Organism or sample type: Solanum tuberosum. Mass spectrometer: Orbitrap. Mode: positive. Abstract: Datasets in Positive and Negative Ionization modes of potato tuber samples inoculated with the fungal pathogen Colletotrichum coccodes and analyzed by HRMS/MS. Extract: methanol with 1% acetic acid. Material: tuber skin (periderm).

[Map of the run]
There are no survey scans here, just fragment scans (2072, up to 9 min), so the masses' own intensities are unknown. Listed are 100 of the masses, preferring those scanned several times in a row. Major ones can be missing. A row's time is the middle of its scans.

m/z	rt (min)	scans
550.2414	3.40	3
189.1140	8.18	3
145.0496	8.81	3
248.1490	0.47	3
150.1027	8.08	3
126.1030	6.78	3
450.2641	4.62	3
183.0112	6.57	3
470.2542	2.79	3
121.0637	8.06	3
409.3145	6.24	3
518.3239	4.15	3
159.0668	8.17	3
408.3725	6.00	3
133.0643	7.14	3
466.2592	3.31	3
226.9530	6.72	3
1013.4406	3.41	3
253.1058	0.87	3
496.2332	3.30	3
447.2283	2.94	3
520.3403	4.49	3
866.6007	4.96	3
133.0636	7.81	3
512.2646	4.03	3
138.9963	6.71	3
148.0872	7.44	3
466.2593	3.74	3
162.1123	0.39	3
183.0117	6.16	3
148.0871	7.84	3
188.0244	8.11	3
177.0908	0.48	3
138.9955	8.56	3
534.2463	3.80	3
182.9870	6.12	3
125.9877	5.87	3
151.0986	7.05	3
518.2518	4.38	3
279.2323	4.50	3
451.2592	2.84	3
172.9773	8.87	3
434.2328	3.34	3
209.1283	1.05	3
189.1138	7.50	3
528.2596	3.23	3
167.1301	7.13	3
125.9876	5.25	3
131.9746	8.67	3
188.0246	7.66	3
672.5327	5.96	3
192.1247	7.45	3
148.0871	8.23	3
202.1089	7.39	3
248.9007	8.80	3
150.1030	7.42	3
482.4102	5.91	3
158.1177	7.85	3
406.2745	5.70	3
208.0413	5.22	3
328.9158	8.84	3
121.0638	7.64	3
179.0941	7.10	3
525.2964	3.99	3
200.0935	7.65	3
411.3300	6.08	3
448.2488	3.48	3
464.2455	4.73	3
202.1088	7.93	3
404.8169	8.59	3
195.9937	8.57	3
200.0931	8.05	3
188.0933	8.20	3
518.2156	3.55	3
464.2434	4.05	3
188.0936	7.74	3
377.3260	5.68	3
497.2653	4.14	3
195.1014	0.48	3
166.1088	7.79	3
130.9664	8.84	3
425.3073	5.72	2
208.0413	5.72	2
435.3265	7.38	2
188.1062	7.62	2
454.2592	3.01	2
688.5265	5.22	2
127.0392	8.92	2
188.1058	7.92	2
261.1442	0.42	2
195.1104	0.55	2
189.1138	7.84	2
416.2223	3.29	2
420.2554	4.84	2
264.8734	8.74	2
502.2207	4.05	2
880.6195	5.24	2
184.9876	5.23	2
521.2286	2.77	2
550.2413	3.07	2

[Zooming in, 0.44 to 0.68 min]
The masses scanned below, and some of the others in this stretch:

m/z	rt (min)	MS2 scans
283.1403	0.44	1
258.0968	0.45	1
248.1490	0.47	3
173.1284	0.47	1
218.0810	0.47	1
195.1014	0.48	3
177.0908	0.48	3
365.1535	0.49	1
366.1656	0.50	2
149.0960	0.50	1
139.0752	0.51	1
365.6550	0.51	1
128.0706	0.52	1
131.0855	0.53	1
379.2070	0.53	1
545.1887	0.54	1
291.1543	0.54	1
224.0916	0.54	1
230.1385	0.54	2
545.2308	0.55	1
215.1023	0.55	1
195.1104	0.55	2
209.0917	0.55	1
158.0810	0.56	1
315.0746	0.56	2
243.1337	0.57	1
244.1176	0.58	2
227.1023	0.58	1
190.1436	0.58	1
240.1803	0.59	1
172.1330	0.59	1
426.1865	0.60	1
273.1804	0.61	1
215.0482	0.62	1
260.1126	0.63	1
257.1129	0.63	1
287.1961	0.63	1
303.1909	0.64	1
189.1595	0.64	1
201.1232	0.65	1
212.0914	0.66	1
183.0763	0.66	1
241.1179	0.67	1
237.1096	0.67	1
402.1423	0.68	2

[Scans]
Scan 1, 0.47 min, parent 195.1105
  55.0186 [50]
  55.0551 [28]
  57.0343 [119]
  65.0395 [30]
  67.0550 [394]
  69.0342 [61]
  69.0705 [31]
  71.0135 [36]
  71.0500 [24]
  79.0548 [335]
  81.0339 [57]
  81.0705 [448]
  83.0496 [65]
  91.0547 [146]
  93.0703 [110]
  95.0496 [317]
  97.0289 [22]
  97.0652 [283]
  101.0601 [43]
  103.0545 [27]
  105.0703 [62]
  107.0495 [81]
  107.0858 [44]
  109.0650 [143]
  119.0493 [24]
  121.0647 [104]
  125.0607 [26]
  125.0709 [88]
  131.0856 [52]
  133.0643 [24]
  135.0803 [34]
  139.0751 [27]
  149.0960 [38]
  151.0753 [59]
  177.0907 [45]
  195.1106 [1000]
Likely N-(4-acetamidobutyl)acetamide, CC(=O)NCCCCNC(C)=O (C8H16N2O2, [M+Na]+). Class: Carboxylic acids and derivatives. Another ion of the same compound would help confirm this.
Peaks:
- m/z 55.0186 C3H3O+
- m/z 55.0551 C4H7+
- m/z 57.0343 C3H5O+
- m/z 65.0395 C5H5+
- m/z 67.0550 C5H7+
- m/z 69.0342 C4H5O+
- m/z 69.0705 C5H9+
- m/z 71.0135 C3H3O2+
- m/z 71.0500 C4H7O+
- m/z 79.0548 C6H7+
- m/z 81.0339 C5H5O+
- m/z 81.0705 C6H9+
- m/z 83.0496 C5H7O+
- m/z 91.0547 C7H7+
- m/z 93.0703 C7H9+
- m/z 95.0496 C6H7O+
- m/z 97.0289 C5H5O2+
- m/z 97.0652 C6H9O+
- m/z 101.0601 C5H9O2+
- m/z 103.0545 C8H7+
- m/z 105.0703 C8H9+
- m/z 107.0495 C7H7O+
- m/z 107.0858 C8H11+
- m/z 109.0650 C7H9O+
- m/z 121.0647 C8H9O+
- m/z 125.0607 C7H9O2+
- m/z 125.0709 C6H9N2O+
- m/z 139.0751 C8H11O2+
- m/z 195.1106 C8H16N2NaO2+ (precursor)

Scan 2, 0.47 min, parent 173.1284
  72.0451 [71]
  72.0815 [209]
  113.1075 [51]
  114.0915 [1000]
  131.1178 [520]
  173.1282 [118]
Comes out with scan 1, and together they fit one molecule, C8H16N2O2, as [M+Na]+ there and [M+H]+ here. [M+H]+, C8H16N2O2, CC(=O)NCCCCNC(C)=O, N-(4-acetamidobutyl)acetamide [level 2] No standard was run, so an isomer is possible.
Peaks:
- m/z 72.0451 C3H6NO+
- m/z 72.0815 C4H10N+
- m/z 113.1075 C6H13N2+
- m/z 114.0915 C6H12NO+ (*CCCCNC(C)=O)
- m/z 131.1178 C6H15N2O+
- m/z 173.1282 C8H17N2O2+ (precursor)

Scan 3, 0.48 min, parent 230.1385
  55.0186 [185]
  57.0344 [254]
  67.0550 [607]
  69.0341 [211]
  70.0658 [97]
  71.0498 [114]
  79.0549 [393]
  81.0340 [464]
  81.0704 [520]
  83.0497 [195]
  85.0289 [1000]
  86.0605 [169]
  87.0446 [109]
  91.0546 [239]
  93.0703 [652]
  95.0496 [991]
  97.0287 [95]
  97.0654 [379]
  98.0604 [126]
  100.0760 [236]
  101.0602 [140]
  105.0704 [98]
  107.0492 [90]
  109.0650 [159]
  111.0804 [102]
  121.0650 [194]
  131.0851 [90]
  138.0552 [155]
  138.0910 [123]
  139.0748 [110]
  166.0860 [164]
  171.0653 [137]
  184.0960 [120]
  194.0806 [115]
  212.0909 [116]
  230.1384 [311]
Lipid: CAR 4:1 (C11H19NO4, [M+H]+).
Peaks:
- m/z 55.0186 C3H3O+
- m/z 57.0344 C3H5O+
- m/z 67.0550 C5H7+
- m/z 69.0341 C4H5O+
- m/z 70.0658 C4H8N+
- m/z 71.0498 C4H7O+
- m/z 79.0549 C6H7+
- m/z 81.0340 C5H5O+
- m/z 81.0704 C6H9+
- m/z 83.0497 C5H7O+
- m/z 85.0289 C4H5O2+
- m/z 86.0605 C4H8NO+
- m/z 87.0446 C4H7O2+
- m/z 91.0546 C7H7+
- m/z 93.0703 C7H9+
- m/z 95.0496 C6H7O+
- m/z 97.0287 C5H5O2+
- m/z 97.0654 C6H9O+
- m/z 98.0604 C5H8NO+
- m/z 100.0760 C5H10NO+
- m/z 101.0602 C5H9O2+
- m/z 105.0704 C8H9+
- m/z 107.0492 C7H7O+
- m/z 109.0650 C7H9O+
- m/z 111.0804 C7H11O+
- m/z 121.0650 C8H9O+
- m/z 131.0851 C10H11+
- m/z 138.0910 C8H12NO+
- m/z 139.0748 C8H11O2+
- m/z 166.0860 C9H12NO2+
- m/z 171.0653 C8H11O4+
- m/z 184.0960 C9H14NO3+
- m/z 230.1384 C11H20NO4+ (precursor)

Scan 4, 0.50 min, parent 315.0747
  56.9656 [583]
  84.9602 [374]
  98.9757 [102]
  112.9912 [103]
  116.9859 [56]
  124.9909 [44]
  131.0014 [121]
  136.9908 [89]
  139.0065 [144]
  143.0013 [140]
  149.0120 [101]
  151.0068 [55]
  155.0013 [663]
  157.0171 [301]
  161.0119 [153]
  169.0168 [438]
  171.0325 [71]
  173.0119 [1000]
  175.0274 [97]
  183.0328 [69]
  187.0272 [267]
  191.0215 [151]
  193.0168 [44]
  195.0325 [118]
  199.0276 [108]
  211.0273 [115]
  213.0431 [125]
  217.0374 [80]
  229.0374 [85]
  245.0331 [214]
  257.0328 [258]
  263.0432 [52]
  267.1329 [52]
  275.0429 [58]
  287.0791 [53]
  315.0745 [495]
Likely calcium adduct ion: CaC12H19O7+.

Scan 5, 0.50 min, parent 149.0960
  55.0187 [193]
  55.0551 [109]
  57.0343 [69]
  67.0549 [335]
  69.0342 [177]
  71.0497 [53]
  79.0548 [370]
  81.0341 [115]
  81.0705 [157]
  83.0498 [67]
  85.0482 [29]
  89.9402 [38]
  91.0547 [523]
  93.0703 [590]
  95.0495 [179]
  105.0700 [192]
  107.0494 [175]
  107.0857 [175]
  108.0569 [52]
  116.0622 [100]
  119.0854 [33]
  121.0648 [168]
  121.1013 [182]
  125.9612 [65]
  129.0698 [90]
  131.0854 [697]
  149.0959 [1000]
Ion formula C10H13O+; adduct and structure open.
Peaks:
- m/z 55.0187 C3H3O+
- m/z 55.0551 C4H7+
- m/z 57.0343 C3H5O+
- m/z 67.0549 C5H7+
- m/z 69.0342 C4H5O+
- m/z 71.0497 C4H7O+
- m/z 79.0548 C6H7+
- m/z 81.0341 C5H5O+
- m/z 81.0705 C6H9+
- m/z 83.0498 C5H7O+
- m/z 91.0547 C7H7+
- m/z 93.0703 C7H9+
- m/z 95.0495 C6H7O+
- m/z 105.0700 C8H9+
- m/z 107.0494 C7H7O+
- m/z 107.0857 C8H11+
- m/z 116.0622 C9H8+•
- m/z 119.0854 C9H11+
- m/z 121.0648 C8H9O+
- m/z 121.1013 C9H13+
- m/z 131.0854 C10H11+
- m/z 149.0959 C10H13O+ (precursor)

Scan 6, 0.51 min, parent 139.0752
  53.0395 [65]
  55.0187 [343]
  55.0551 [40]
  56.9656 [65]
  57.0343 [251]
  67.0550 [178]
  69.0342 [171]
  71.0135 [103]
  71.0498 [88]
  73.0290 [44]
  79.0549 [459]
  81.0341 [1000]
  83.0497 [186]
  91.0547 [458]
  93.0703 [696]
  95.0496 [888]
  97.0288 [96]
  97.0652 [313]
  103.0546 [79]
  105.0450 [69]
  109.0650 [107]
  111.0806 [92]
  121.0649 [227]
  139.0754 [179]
Ion formula C8H11O2+; adduct and structure open.
Peaks:
- m/z 53.0395 C4H5+
- m/z 55.0187 C3H3O+
- m/z 55.0551 C4H7+
- m/z 57.0343 C3H5O+
- m/z 67.0550 C5H7+
- m/z 69.0342 C4H5O+
- m/z 71.0135 C3H3O2+
- m/z 71.0498 C4H7O+
- m/z 73.0290 C3H5O2+
- m/z 79.0549 C6H7+
- m/z 81.0341 C5H5O+
- m/z 83.0497 C5H7O+
- m/z 91.0547 C7H7+
- m/z 93.0703 C7H9+
- m/z 95.0496 C6H7O+
- m/z 97.0288 C5H5O2+
- m/z 97.0652 C6H9O+
- m/z 103.0546 C8H7+
- m/z 109.0650 C7H9O+
- m/z 111.0806 C7H11O+
- m/z 121.0649 C8H9O+
- m/z 139.0754 C8H11O2+ (precursor)

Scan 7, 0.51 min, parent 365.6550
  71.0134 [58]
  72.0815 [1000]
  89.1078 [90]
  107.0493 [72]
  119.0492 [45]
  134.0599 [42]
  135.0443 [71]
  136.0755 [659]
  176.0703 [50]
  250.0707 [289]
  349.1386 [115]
Fragments with one fitting formula: 89.1078 C4H13N2+, 72.0815 C4H10N+, 71.0134 C3H3O2+.

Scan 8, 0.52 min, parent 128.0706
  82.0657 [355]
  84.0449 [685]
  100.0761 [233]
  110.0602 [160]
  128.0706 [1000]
Ion formula C6H10NO2+; adduct and structure open.
Peaks:
- m/z 82.0657 C5H8N+
- m/z 84.0449 C4H6NO+
- m/z 100.0761 C5H10NO+
- m/z 110.0602 C6H8NO+
- m/z 128.0706 C6H10NO2+ (precursor)
Ranked candidates for C6H11NO3 [M+H-H2O]+:
- 13% 4-amino-5-oxohexanoic acid, CC(=O)C(N)CCC(=O)O
- 3% Allysine, NC(CCCC=O)C(=O)O
- 84% other

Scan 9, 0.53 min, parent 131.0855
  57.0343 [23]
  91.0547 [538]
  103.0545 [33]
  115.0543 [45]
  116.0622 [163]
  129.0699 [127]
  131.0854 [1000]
Ion formula C10H11+; adduct and structure open.
Peaks:
- m/z 91.0547 C7H7+
- m/z 103.0545 C8H7+
- m/z 115.0543 C9H7+
- m/z 116.0622 C9H8+•
- m/z 131.0854 C10H11+ (precursor)

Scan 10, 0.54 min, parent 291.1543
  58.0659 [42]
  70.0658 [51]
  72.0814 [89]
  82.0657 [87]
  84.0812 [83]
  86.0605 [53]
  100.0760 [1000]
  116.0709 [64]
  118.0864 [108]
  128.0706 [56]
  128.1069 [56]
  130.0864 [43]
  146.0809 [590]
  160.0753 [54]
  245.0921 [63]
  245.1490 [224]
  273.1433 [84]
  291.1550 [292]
Ion formula C12H23N2O6+; adduct and structure open. Class: Carboxylic acids and derivatives.
Peaks:
- m/z 58.0659 C3H8N+
- m/z 70.0658 C4H8N+
- m/z 72.0814 C4H10N+
- m/z 82.0657 C5H8N+
- m/z 84.0812 C5H10N+
- m/z 86.0605 C4H8NO+
- m/z 100.0760 C5H10NO+
- m/z 116.0709 C5H10NO2+
- m/z 118.0864 C5H12NO2+
- m/z 128.0706 C6H10NO2+
- m/z 128.1069 C7H14NO+
- m/z 130.0864 C6H12NO2+
- m/z 146.0809 C6H12NO3+
- m/z 160.0753 C10H10NO+
- m/z 245.1490 C11H21N2O4+
- m/z 273.1433 C12H21N2O5+
- m/z 291.1550 C12H23N2O6+ (precursor)

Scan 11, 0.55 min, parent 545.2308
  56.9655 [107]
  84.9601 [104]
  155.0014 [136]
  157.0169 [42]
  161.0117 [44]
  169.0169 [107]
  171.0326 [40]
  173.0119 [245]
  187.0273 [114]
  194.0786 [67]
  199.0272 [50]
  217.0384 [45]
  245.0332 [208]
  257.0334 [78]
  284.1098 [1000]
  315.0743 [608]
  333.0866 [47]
C22H38N2NaO12+; most likely C11H19NO6 as [2M+Na]+. No structure assigned. Another ion of the same compound would help confirm this.
Peaks:
- m/z 194.0786 C8H13NNaO3+
- m/z 315.0743 C13H15O9+

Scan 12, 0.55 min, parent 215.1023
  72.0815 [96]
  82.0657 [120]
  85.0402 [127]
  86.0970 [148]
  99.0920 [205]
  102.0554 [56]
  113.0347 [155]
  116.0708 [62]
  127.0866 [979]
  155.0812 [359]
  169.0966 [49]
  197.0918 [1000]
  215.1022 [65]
C9H15N2O4+; most likely C9H14N2O4 as [M+H]+. No structure assigned.
Peaks:
- m/z 72.0815 C4H10N+
- m/z 82.0657 C5H8N+
- m/z 85.0402 C3H5N2O+
- m/z 86.0970 C5H12N+
- m/z 99.0920 C5H11N2+
- m/z 102.0554 C4H8NO2+
- m/z 113.0347 C4H5N2O2+
- m/z 116.0708 C5H10NO2+
- m/z 127.0866 C6H11N2O+
- m/z 155.0812 C7H11N2O2+
- m/z 169.0966 C8H13N2O2+
- m/z 197.0918 C9H13N2O3+
- m/z 215.1022 C9H15N2O4+ (precursor)
Ranked candidates for C9H14N2O4 [M+H]+:
- 10% Cairomycin A, CC(C)C1NC(=O)C(CC(=O)O)NC1=O
- 90% other

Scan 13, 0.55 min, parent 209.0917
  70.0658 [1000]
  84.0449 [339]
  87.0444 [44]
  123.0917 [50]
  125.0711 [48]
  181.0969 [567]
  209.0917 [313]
Ion formula C10H13N2O3+; adduct and structure open.
Peaks:
- m/z 70.0658 C4H8N+
- m/z 84.0449 C4H6NO+
- m/z 87.0444 C4H7O2+
- m/z 123.0917 C7H11N2+
- m/z 125.0711 C6H9N2O+
- m/z 181.0969 C9H13N2O2+
- m/z 209.0917 C10H13N2O3+ (precursor)

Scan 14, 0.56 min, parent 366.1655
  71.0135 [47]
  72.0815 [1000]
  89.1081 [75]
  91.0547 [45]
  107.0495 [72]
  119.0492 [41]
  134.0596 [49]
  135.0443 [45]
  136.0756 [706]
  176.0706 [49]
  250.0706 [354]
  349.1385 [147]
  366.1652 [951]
Tentatively Cathestatin B, NCCCCNC(=O)C(Cc1ccc(O)cc1)NC(=O)C1OC1C(=O)O (C17H23N3O6, [M+H]+).
Peaks:
- m/z 71.0135 C3H3O2+
- m/z 72.0815 C4H10N+
- m/z 89.1081 C4H13N2+
- m/z 91.0547 C7H7+
- m/z 107.0495 C7H7O+
- m/z 119.0492 C8H7O+
- m/z 134.0596 C8H8NO+
- m/z 135.0443 C8H7O2+
- m/z 136.0756 C8H10NO+
- m/z 176.0706 C10H10NO2+
- m/z 250.0706 C12H12NO5+
- m/z 349.1385 C17H21N2O6+
- m/z 366.1652 C17H24N3O6+ (precursor)
Ranked candidates for C17H23N3O6 [M+H]+:
- 54% Cathestatin B, NCCCCNC(=O)C(Cc1ccc(O)cc1)NC(=O)C1OC1C(=O)O
- 46% other

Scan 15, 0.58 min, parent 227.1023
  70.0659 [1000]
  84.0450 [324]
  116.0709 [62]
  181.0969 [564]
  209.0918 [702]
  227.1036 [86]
C10H15N2O4+; most likely C10H14N2O4 as [M+H]+. No structure assigned.
Peaks:
- m/z 70.0659 C4H8N+
- m/z 84.0450 C4H6NO+
- m/z 116.0709 C5H10NO2+
- m/z 181.0969 C9H13N2O2+
- m/z 209.0918 C10H13N2O3+
- m/z 227.1036 C10H15N2O4+ (precursor)

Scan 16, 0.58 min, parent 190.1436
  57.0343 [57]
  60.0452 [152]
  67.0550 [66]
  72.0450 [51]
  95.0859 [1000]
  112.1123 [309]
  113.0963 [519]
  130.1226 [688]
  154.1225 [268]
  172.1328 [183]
Ion formula C9H20NO3+; adduct and structure open.
Peaks:
- m/z 57.0343 C3H5O+
- m/z 60.0452 C2H6NO+
- m/z 67.0550 C5H7+
- m/z 72.0450 C3H6NO+
- m/z 95.0859 C7H11+
- m/z 112.1123 C7H14N+
- m/z 113.0963 C7H13O+
- m/z 130.1226 C7H16NO+
- m/z 154.1225 C9H16NO+
- m/z 172.1328 C9H18NO2+

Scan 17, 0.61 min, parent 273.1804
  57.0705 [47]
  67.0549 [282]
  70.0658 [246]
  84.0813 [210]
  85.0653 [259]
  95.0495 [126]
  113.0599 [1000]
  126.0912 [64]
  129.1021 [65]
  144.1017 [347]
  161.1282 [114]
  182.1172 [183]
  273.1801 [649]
C13H25N2O4+; most likely C13H24N2O4 as [M+H]+. No structure assigned.
Peaks:
- m/z 57.0705 C4H9+
- m/z 67.0549 C5H7+
- m/z 70.0658 C4H8N+
- m/z 84.0813 C5H10N+
- m/z 85.0653 C5H9O+
- m/z 95.0495 C6H7O+
- m/z 113.0599 C6H9O2+
- m/z 126.0912 C7H12NO+
- m/z 129.1021 C6H13N2O+
- m/z 144.1017 C7H14NO2+
- m/z 161.1282 C7H17N2O2+
- m/z 182.1172 C10H16NO2+
- m/z 273.1801 C13H25N2O4+ (precursor)
Ranked candidates for C13H24N2O4 [M+H]+:
- 19% CC(=CC(=O)NCCCC(C(=O)O)N(C)C)CCO (in silico)
- 81% other

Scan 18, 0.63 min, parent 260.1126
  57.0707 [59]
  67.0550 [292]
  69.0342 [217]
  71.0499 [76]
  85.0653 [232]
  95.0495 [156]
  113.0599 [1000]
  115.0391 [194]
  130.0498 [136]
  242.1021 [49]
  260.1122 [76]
C11H18NO6+; most likely C11H17NO6 as [M+H]+. No structure assigned.
Peaks:
- m/z 57.0707 C4H9+
- m/z 67.0550 C5H7+
- m/z 69.0342 C4H5O+
- m/z 71.0499 C4H7O+
- m/z 85.0653 C5H9O+
- m/z 95.0495 C6H7O+
- m/z 113.0599 C6H9O2+
- m/z 115.0391 C5H7O3+
- m/z 130.0498 C5H8NO3+
- m/z 242.1021 C11H16NO5+
- m/z 260.1122 C11H18NO6+ (precursor)

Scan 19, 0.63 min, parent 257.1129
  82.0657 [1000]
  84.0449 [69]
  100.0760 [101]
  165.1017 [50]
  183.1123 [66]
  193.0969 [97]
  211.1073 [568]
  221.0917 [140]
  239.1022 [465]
C11H17N2O5+; most likely C11H16N2O5 as [M+H]+. No structure assigned.
Peaks:
- m/z 82.0657 C5H8N+
- m/z 84.0449 C4H6NO+
- m/z 100.0760 C5H10NO+
- m/z 165.1017 C9H13N2O+
- m/z 183.1123 C9H15N2O2+
- m/z 193.0969 C10H13N2O2+
- m/z 211.1073 C10H15N2O3+
- m/z 221.0917 C11H13N2O3+
- m/z 239.1022 C11H15N2O4+

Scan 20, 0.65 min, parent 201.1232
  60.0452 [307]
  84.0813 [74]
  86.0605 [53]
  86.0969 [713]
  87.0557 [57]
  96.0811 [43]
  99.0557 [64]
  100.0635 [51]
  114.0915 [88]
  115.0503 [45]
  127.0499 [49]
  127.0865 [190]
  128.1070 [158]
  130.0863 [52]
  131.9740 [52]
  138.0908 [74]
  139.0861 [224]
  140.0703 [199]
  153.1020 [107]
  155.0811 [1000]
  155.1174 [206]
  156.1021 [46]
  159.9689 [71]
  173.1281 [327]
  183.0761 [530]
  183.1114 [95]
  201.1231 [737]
Ion formula C9H17N2O3+; adduct and structure open.
Peaks:
- m/z 60.0452 C2H6NO+
- m/z 84.0813 C5H10N+
- m/z 86.0605 C4H8NO+
- m/z 86.0969 C5H12N+
- m/z 87.0557 C3H7N2O+
- m/z 96.0811 C6H10N+
- m/z 99.0557 C4H7N2O+
- m/z 114.0915 C6H12NO+
- m/z 115.0503 C4H7N2O2+
- m/z 127.0499 C5H7N2O2+
- m/z 127.0865 C6H11N2O+
- m/z 128.1070 C7H14NO+
- m/z 130.0863 C6H12NO2+
- m/z 138.0908 C8H12NO+
- m/z 139.0861 C7H11N2O+
- m/z 140.0703 C7H10NO2+
- m/z 153.1020 C8H13N2O+
- m/z 155.0811 C7H11N2O2+
- m/z 155.1174 C8H15N2O+
- m/z 156.1021 C8H14NO2+
- m/z 173.1281 C8H17N2O2+
- m/z 201.1231 C9H17N2O3+ (precursor)

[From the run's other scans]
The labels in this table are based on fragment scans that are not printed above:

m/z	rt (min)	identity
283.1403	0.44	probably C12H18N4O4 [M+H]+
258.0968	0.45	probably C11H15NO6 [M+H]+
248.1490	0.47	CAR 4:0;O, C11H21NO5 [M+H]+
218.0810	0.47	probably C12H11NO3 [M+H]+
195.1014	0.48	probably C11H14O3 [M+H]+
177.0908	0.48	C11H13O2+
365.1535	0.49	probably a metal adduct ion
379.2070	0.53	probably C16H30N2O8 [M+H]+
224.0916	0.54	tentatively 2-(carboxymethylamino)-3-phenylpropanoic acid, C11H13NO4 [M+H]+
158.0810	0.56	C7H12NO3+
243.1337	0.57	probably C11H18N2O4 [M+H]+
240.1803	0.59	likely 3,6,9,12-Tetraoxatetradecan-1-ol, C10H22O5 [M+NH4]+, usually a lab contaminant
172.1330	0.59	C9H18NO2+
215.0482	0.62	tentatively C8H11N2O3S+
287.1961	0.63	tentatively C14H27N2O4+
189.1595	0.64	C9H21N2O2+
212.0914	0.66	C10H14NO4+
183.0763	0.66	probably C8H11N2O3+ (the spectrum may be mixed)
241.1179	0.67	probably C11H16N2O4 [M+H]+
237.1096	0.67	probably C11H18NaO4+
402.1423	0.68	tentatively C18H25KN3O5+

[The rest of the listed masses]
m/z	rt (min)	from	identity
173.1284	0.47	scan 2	putatively N-(4-acetamidobutyl)acetamide, C8H16N2O2 [M+H]+
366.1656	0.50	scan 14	tentatively Cathestatin B, C17H23N3O6 [M+H]+
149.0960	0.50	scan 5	C10H13O+
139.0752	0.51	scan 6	C8H11O2+
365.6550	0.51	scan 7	not assigned
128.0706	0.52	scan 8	C6H10NO2+
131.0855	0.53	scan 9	C10H11+
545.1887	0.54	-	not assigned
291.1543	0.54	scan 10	C12H23N2O6+
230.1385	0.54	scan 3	CAR 4:1, C11H19NO4 [M+H]+
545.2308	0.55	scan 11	probably C11H19NO6 [2M+Na]+
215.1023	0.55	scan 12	probably C9H14N2O4 [M+H]+
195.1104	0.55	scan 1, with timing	probably [M+Na]+ of the molecule that gives 173.1284 (putatively N-(4-acetamidobutyl)acetamide)
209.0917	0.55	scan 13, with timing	probably [M+H-H2O]+ of the molecule that gives 227.1023 (C10H14N2O4)
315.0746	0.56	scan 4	probably a calcium adduct ion
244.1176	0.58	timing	probably [M+H-H2O]+ of the molecule that gives 545.2308 (C11H19NO6)
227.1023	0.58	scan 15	probably C10H14N2O4 [M+H]+
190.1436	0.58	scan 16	C9H20NO3+
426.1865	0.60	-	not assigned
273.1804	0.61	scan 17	probably C13H24N2O4 [M+H]+
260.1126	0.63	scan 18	probably C11H17NO6 [M+H]+
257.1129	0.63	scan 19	probably C11H16N2O5 [M+H]+
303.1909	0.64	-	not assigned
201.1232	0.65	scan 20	C9H17N2O3+

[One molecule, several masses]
- At 0.47 min, 2 masses probably come from one molecule, putatively N-(4-acetamidobutyl)acetamide (C8H16N2O2): 173.1284 [M+H]+ and 195.1104 [M+Na]+.
- At 0.55 min, 2 masses probably come from one molecule, C11H19NO6: 545.2308 [2M+Na]+ and 244.1176 [M+H-H2O]+.
- At 0.58 min, 2 masses probably come from one molecule, C10H14N2O4: 227.1023 [M+H]+ and 209.0917 [M+H-H2O]+.